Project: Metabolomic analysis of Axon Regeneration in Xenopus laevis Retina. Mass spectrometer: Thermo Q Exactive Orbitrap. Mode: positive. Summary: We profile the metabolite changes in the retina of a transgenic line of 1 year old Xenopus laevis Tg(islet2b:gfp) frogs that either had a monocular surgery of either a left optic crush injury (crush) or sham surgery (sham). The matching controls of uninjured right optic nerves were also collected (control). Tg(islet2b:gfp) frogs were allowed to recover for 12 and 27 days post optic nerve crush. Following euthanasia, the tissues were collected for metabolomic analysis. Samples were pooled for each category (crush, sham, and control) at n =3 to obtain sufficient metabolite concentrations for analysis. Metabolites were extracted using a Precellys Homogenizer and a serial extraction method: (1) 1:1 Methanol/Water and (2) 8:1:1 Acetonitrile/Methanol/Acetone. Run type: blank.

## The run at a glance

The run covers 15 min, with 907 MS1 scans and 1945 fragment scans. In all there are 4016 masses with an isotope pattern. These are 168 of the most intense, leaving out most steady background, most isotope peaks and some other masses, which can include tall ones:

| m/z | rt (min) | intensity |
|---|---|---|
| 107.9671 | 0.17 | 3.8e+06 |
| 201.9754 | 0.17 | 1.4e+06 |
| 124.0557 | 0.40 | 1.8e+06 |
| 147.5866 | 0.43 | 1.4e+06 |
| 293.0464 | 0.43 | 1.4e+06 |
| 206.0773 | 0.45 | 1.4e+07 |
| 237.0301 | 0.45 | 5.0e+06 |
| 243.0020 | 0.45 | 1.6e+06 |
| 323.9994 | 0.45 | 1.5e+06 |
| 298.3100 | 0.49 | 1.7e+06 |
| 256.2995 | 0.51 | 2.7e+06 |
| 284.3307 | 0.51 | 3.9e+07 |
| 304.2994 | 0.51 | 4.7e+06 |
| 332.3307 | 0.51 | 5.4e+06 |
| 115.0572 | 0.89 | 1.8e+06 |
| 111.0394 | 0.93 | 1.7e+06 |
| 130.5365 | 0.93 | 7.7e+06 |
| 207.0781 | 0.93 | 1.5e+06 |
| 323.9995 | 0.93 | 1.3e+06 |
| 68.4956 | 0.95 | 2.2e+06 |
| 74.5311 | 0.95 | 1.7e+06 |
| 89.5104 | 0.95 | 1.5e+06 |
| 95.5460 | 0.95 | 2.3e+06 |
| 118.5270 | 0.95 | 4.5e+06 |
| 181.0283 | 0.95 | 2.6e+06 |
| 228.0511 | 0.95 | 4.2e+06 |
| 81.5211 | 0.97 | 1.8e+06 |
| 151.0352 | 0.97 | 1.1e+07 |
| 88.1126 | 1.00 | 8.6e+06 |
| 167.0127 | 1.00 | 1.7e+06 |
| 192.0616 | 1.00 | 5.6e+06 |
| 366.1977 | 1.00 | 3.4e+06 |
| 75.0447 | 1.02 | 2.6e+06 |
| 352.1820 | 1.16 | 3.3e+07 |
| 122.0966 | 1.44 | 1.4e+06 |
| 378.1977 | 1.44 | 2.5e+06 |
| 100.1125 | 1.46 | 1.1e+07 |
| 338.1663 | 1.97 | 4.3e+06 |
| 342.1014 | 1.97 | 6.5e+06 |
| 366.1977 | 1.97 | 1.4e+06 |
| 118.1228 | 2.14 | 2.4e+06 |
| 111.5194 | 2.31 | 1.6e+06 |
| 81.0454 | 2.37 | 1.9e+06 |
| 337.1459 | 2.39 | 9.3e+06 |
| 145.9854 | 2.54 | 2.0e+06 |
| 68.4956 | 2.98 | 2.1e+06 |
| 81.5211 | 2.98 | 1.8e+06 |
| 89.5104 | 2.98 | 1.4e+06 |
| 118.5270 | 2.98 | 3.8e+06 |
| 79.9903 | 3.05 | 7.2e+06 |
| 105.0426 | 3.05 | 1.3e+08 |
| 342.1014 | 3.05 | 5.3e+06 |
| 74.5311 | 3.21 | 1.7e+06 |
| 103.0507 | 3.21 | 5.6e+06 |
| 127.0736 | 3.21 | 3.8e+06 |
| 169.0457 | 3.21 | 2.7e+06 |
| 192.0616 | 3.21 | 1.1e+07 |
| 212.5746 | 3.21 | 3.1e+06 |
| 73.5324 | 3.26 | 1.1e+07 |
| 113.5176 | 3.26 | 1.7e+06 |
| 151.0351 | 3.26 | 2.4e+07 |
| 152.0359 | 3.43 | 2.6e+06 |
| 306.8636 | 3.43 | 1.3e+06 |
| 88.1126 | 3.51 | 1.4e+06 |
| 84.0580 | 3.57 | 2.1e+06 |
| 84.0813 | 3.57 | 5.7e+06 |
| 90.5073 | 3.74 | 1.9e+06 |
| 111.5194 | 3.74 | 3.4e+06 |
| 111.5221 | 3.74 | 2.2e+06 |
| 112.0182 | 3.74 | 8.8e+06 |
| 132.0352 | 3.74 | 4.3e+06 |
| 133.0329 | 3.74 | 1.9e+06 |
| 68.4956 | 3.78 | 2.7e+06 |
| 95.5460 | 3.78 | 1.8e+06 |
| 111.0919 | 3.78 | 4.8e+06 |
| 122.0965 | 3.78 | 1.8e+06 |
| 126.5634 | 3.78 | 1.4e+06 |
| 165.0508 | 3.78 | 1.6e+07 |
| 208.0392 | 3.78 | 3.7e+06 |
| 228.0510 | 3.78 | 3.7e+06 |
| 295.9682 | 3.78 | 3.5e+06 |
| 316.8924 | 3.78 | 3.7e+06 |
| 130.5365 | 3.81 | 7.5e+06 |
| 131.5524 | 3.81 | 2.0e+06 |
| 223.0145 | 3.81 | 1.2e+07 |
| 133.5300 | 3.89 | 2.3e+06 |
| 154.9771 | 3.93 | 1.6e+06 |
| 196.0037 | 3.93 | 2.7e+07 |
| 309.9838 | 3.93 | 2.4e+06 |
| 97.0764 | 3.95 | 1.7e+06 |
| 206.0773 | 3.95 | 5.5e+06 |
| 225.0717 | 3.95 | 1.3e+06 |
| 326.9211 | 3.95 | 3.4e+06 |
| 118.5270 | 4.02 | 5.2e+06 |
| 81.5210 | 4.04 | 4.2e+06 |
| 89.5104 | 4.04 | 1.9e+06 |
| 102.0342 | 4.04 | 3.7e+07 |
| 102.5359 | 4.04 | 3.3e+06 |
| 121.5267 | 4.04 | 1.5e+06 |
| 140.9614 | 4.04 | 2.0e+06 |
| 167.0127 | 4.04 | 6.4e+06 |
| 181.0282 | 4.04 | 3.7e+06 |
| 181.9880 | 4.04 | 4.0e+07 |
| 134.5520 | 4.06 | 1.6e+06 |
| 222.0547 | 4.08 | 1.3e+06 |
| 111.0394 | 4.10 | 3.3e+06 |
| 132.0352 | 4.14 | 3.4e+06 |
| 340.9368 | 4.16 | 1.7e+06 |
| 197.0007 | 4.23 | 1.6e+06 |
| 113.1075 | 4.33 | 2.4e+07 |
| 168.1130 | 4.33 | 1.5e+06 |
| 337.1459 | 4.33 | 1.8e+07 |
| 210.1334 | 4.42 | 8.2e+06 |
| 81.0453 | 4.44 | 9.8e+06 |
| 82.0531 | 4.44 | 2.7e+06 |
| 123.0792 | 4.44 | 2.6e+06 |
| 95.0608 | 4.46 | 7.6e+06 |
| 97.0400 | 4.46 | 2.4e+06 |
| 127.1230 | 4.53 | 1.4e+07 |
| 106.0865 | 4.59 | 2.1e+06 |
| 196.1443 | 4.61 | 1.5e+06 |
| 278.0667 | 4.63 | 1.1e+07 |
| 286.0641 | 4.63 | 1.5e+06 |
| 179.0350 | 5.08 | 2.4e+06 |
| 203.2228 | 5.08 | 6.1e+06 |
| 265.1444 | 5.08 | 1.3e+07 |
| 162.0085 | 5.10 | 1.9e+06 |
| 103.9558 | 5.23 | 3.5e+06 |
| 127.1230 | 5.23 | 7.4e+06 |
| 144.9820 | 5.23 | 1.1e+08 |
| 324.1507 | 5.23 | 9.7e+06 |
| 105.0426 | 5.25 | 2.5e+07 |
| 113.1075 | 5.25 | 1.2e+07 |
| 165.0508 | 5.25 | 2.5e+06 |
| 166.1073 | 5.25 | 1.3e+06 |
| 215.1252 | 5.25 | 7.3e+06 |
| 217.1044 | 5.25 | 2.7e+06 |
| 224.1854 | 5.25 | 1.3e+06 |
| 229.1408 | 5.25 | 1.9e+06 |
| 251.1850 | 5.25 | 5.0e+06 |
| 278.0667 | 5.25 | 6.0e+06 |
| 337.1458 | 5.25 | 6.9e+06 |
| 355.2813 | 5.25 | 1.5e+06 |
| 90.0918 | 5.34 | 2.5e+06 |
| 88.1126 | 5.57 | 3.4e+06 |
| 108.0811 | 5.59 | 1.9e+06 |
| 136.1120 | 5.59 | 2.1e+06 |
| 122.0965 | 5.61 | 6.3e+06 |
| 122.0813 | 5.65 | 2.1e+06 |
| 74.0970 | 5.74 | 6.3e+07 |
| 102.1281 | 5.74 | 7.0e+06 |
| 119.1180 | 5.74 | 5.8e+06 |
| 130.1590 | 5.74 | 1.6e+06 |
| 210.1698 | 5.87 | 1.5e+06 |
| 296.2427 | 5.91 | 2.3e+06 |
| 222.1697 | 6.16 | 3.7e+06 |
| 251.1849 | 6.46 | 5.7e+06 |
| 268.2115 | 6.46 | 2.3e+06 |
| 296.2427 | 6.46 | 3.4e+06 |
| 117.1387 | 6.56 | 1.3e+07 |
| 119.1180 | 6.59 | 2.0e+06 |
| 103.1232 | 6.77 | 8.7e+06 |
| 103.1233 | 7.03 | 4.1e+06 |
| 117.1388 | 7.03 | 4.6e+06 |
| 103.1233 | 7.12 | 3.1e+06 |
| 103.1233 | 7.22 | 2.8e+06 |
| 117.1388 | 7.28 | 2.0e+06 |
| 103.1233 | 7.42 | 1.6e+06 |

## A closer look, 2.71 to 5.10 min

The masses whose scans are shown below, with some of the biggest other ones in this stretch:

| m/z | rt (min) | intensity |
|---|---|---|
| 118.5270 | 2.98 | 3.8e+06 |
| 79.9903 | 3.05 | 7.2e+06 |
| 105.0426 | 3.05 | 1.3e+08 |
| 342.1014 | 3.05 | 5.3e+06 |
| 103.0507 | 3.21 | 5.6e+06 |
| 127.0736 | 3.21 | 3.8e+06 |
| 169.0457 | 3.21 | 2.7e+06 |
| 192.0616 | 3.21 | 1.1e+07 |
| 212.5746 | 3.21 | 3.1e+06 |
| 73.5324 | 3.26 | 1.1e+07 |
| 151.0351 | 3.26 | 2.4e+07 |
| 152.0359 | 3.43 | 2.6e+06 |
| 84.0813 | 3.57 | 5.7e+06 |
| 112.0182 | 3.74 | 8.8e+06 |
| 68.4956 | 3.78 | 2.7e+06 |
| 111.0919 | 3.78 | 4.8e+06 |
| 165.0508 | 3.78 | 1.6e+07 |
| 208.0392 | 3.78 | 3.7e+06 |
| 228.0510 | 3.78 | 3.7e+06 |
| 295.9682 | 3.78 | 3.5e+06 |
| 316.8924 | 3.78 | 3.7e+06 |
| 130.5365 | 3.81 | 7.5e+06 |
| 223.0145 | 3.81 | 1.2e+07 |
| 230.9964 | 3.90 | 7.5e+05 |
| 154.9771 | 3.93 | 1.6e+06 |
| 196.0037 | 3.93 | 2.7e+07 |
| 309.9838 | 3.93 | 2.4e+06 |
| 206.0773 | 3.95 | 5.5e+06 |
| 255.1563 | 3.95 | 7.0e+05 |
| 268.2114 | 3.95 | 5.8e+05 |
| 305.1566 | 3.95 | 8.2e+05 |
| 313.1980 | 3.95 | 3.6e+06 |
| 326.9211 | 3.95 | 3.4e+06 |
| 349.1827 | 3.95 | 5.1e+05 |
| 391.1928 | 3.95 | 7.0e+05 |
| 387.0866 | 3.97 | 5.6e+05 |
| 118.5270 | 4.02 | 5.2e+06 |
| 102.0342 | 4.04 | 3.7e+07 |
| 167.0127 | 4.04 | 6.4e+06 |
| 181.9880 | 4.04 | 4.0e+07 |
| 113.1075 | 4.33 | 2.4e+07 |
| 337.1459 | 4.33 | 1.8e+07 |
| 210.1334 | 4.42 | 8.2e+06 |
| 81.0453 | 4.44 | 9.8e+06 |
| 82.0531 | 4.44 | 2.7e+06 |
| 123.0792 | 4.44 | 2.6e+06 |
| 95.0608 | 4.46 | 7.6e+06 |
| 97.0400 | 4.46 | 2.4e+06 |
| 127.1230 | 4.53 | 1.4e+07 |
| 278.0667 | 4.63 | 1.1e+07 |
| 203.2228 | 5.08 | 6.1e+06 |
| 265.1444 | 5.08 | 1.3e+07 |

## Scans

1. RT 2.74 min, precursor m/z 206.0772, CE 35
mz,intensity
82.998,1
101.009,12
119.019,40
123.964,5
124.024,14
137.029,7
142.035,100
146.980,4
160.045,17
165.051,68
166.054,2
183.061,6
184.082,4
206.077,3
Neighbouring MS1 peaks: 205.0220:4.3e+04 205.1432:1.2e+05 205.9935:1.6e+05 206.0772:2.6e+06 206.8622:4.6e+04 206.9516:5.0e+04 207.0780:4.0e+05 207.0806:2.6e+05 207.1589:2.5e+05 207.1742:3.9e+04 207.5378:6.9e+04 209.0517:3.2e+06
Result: Reads as magnesium adduct ion (MgC8H12N3O2+).

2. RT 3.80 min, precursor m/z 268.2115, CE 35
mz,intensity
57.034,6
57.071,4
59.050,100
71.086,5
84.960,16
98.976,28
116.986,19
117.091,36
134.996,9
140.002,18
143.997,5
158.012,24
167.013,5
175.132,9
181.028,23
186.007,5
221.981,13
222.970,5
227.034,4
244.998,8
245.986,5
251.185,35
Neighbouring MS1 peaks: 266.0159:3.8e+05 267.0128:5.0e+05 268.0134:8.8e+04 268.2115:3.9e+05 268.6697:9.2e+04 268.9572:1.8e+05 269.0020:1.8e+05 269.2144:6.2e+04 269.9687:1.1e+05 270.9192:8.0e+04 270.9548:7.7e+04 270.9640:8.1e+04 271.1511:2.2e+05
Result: C12H30NO5+; most likely C12H26O5 as [M+NH4]+. No structure assigned. Likely class: Organooxygen compounds.
Chance of each structure for C12H26O5 [M+NH4]+:
30% Tetrapropylene glycol, CC(O)COC(C)COC(C)COC(C)CO
26% 3-[3-[3-(3-hydroxypropoxy)propoxy]propoxy]propan-1-ol, OCCCOCCCOCCCOCCCO
4% CC(O)COCC(C)OC(C)COCC(C)O
40% other
Peaks:
251.185 = C12H27O5+ loss of NH3
175.132 = C9H19O3+
117.091 = C6H13O2+
71.086 = C5H11+
59.050 = C3H7O+
57.071 = C4H9+
57.034 = C3H5O+

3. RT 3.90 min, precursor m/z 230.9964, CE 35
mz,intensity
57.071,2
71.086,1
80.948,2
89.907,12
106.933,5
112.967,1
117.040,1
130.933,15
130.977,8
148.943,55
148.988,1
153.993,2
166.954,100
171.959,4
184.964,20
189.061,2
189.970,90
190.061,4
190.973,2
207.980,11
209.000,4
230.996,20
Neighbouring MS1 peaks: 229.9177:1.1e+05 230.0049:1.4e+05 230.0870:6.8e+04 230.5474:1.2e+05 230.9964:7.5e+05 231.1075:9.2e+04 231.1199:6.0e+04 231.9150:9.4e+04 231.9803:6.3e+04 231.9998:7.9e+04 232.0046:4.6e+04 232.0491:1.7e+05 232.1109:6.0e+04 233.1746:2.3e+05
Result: Likely inorganic or metal-containing ion.

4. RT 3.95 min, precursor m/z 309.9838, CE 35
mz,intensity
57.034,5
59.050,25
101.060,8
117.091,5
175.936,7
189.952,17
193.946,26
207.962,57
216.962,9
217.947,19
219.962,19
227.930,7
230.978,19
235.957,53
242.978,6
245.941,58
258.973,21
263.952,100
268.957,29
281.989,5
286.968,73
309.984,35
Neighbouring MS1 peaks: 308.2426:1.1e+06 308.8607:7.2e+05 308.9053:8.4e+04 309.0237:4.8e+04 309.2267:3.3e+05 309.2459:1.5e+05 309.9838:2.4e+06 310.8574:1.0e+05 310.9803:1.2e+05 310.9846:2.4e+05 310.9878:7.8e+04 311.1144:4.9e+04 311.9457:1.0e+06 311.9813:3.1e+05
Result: Likely inorganic or metal-containing ion.

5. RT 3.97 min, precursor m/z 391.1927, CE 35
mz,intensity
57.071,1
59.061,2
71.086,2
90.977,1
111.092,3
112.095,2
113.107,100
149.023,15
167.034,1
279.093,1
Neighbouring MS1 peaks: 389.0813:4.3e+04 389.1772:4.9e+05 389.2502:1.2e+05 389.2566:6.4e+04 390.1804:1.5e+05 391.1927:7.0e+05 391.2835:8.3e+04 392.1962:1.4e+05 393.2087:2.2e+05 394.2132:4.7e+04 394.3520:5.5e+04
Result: Fragments with one fitting formula: 149.023 C8H5O3+, 113.107 C6H13N2+. No formula scored well. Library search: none.

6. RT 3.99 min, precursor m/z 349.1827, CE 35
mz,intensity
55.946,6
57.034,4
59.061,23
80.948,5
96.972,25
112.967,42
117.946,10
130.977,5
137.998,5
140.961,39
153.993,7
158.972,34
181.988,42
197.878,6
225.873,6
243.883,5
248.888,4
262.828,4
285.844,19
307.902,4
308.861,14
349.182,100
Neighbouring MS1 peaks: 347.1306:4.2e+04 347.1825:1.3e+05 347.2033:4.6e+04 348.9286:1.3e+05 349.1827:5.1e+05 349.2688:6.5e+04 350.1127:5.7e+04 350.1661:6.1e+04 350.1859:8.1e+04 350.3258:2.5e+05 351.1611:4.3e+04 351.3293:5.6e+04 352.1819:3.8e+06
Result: The ion is C14H30NaO8+. This ion alone may not settle the call. Much of the strong signal is not assigned to this ion.

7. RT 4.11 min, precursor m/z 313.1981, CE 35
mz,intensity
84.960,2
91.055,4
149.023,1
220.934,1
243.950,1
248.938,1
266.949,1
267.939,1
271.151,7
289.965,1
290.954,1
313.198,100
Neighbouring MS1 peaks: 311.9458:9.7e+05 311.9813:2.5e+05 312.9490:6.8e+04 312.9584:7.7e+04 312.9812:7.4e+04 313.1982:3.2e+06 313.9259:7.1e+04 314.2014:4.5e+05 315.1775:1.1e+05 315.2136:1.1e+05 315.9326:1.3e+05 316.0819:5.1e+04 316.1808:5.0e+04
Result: Best ion formula, uncertain: C15H30NaO5+.

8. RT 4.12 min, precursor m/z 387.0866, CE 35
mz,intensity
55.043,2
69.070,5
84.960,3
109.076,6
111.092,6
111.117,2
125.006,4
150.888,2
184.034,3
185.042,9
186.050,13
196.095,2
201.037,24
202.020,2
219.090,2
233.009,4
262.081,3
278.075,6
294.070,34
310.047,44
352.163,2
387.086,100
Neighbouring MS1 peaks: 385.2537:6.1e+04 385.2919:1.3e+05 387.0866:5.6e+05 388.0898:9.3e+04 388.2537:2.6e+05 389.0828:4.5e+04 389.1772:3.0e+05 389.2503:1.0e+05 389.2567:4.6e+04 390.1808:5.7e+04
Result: Best ion formula, uncertain: C24H19OS2+.

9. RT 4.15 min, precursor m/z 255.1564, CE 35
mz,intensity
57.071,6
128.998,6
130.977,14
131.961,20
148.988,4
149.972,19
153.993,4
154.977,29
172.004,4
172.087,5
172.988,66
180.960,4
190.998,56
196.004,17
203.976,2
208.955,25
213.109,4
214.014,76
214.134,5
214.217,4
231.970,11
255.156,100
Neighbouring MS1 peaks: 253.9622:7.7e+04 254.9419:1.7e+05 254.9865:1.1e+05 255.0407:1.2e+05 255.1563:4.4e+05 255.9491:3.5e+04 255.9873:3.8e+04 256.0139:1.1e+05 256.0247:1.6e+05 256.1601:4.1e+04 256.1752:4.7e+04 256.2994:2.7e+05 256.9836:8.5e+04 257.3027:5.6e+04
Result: The ion is C12H24NaO4+. This ion alone may not settle the call. Much of the strong signal is not assigned to this ion.

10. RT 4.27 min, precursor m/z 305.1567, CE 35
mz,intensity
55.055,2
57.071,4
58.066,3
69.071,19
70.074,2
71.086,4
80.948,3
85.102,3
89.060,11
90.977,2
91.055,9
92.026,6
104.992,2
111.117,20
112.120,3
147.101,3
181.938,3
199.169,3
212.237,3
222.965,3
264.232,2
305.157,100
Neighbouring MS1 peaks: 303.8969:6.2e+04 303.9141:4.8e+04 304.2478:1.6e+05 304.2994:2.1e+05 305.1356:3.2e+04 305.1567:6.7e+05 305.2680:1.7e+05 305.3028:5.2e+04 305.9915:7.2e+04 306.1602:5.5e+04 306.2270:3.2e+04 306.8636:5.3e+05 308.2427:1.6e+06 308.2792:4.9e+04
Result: Tentatively Hexaethylene glycol, OCCOCCOCCOCCOCCOCCO (C12H26O7, [M+Na]+). The call may need more than this one scan.
Chance of each structure for C12H26O7 [M+Na]+:
68% Hexaethylene glycol, OCCOCCOCCOCCOCCOCCO
32% other
Peaks:
305.157 = C12H26NaO7+ (precursor)
147.101 = C7H15O3+
111.117 = C8H15+
92.026 = C6H4O+•
91.055 = C7H7+
89.060 = C4H9O2+
85.102 = C6H13+
71.086 = C5H11+
69.071 = C5H9+
57.071 = C4H9+
55.055 = C4H7+

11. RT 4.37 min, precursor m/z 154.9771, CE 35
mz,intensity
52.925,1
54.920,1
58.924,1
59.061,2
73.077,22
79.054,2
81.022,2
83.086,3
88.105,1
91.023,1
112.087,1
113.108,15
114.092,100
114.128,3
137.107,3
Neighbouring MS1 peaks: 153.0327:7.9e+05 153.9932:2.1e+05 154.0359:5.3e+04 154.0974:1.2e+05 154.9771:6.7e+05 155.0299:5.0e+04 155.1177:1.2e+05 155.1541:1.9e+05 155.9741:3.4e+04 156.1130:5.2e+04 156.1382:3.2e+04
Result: No formula scored well. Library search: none.

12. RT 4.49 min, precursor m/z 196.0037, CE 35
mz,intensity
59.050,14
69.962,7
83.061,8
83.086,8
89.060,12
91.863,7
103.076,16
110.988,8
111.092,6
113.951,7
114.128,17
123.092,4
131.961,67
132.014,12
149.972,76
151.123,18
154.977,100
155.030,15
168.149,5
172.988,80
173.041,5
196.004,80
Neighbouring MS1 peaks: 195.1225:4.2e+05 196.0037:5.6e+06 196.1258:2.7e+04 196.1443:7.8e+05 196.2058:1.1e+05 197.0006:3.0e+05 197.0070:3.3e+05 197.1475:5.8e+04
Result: Likely inorganic or metal-containing ion.

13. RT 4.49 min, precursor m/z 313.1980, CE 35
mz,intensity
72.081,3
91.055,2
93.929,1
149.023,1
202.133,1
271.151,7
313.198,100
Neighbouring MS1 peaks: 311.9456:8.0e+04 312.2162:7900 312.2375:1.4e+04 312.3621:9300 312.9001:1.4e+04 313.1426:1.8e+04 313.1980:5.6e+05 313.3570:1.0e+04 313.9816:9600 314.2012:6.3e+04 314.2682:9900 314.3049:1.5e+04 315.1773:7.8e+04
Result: C15H30NaO5+; most likely C15H30O5 as [M+Na]+. No structure assigned.
Chance of each structure for C15H30O5 [M+Na]+:
16% C=CCOCC(C)OCC(C)OCC(C)OCC(C)O
4% C=CCOCCOCCOCCOCCOCCCC
80% other
Peaks:
313.198 = C15H30NaO5+ (precursor)
271.151 = C12H24NaO5+ loss of C3H6
91.055 = C7H7+

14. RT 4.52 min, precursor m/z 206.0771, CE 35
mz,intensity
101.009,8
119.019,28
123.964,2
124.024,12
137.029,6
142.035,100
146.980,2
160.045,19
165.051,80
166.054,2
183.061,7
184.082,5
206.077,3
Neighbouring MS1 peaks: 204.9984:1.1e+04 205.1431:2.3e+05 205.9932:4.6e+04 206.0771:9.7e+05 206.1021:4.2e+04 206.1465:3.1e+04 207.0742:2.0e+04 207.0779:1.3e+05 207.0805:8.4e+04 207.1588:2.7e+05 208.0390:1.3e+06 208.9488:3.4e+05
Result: Reads as magnesium adduct ion (MgC8H12N3O2+).

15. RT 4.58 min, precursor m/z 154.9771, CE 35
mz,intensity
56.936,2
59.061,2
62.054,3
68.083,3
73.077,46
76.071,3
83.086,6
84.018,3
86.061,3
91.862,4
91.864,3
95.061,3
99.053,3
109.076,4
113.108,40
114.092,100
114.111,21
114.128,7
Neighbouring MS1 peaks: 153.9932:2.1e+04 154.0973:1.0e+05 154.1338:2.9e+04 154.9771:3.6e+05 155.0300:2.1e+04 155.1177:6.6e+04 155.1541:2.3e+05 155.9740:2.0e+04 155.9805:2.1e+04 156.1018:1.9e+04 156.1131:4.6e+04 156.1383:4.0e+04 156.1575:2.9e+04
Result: No formula scored well. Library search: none. The spectrum may be mixed.

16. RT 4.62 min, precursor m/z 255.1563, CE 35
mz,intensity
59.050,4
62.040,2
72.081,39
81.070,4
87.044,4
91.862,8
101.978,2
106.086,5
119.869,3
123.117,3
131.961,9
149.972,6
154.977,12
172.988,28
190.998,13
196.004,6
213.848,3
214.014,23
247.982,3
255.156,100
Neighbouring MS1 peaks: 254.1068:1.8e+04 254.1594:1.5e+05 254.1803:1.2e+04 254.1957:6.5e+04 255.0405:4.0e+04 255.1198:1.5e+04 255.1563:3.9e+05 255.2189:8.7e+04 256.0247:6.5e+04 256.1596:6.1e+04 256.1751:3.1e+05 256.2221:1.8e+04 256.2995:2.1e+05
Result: The ion is C12H24NaO4+. This ion alone may not settle the call. Much of the strong signal is not assigned to this ion.

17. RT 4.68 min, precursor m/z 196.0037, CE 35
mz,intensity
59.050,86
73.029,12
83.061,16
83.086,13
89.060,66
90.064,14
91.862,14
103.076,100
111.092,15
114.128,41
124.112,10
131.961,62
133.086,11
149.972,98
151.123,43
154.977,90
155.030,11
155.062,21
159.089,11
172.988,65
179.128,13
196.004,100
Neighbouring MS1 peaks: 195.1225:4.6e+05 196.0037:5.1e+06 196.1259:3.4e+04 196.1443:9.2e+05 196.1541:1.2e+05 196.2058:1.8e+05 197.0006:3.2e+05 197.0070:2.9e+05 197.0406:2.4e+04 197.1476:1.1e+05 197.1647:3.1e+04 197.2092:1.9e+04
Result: Likely inorganic or metal-containing ion. A better scan would help confirm this.

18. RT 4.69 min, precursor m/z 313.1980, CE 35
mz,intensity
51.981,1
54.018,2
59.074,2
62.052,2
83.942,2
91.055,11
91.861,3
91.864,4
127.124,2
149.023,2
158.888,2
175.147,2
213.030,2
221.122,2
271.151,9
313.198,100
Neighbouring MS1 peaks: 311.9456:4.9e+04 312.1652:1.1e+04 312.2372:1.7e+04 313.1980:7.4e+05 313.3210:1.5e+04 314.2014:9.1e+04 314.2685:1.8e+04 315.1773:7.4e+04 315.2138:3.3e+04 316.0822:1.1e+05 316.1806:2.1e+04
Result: Best ion formula, uncertain: C15H30NaO5+. A better scan would help confirm this.

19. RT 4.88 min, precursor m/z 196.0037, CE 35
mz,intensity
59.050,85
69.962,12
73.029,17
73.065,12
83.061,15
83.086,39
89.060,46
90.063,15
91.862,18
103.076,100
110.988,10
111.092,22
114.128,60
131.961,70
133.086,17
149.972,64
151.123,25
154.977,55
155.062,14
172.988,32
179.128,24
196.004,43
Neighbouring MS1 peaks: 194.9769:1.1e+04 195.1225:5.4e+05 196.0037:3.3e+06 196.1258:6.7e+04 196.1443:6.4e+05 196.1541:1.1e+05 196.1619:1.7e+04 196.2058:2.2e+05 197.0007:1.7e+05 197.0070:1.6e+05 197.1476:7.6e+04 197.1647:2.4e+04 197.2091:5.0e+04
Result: No formula scored well. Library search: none.

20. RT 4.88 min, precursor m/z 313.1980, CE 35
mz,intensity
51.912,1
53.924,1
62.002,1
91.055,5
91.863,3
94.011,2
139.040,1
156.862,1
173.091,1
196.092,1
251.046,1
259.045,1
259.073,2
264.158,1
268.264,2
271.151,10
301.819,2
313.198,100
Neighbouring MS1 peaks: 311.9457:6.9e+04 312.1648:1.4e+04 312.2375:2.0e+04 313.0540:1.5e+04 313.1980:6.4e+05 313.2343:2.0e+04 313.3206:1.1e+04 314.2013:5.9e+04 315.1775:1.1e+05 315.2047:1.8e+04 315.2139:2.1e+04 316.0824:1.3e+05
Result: The ion is C15H30NaO5+. This ion alone may not settle the call.

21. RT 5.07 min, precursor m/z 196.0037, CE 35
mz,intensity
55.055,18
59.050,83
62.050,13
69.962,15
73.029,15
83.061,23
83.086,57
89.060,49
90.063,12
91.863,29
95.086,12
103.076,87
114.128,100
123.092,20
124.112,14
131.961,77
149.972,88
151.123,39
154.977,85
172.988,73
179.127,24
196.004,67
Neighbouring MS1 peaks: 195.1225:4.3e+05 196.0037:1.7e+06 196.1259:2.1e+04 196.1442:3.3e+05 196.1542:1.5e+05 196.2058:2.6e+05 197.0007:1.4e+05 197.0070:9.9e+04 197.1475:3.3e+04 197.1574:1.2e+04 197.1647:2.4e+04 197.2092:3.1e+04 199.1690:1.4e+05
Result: No formula scored well. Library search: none.

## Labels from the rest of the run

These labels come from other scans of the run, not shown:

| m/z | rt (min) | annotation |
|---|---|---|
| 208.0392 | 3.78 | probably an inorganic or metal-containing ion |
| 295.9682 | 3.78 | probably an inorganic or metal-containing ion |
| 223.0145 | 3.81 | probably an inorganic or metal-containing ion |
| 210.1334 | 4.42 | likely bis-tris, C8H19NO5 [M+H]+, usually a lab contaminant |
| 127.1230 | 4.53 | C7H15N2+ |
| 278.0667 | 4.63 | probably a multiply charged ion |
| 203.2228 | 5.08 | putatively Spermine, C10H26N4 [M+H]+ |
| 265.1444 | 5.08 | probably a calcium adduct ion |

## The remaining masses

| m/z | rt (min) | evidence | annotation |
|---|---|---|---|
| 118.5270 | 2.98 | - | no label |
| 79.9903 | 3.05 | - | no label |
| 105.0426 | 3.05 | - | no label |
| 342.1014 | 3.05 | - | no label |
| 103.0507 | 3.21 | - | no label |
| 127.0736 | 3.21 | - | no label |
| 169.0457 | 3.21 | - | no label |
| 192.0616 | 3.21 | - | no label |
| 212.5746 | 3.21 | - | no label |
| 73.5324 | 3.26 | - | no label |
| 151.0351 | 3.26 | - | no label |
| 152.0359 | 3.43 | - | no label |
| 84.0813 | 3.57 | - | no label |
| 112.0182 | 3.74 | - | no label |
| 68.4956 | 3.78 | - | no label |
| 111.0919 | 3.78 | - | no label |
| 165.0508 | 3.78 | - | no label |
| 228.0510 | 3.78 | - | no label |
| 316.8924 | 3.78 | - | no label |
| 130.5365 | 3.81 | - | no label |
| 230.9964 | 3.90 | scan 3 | probably an inorganic or metal-containing ion |
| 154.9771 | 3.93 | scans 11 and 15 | no label |
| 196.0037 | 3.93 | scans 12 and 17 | probably an inorganic or metal-containing ion |
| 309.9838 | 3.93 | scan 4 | probably an inorganic or metal-containing ion |
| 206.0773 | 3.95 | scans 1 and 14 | probably a magnesium adduct ion |
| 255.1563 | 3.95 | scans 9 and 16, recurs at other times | probably C12H24NaO4+ (the spectrum may be mixed) (perhaps background, or a peak's tail) |
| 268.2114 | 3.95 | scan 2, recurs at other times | probably C12H26O5 [M+NH4]+ (perhaps background, or a peak's tail) |
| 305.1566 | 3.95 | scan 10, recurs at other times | tentatively Hexaethylene glycol, C12H26O7 [M+Na]+, usually a lab contaminant (perhaps background, or a peak's tail) |
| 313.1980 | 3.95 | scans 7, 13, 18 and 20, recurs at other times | probably C15H30O5 [M+Na]+ (perhaps background, or a peak's tail) |
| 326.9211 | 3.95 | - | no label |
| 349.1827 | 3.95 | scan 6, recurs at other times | probably C14H30NaO8+ (the spectrum may be mixed) (perhaps background, or a peak's tail) |
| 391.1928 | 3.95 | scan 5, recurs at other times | no label (perhaps background, or a peak's tail) |
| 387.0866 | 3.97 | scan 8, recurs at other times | tentatively C24H19OS2+ (perhaps background, or a peak's tail) |
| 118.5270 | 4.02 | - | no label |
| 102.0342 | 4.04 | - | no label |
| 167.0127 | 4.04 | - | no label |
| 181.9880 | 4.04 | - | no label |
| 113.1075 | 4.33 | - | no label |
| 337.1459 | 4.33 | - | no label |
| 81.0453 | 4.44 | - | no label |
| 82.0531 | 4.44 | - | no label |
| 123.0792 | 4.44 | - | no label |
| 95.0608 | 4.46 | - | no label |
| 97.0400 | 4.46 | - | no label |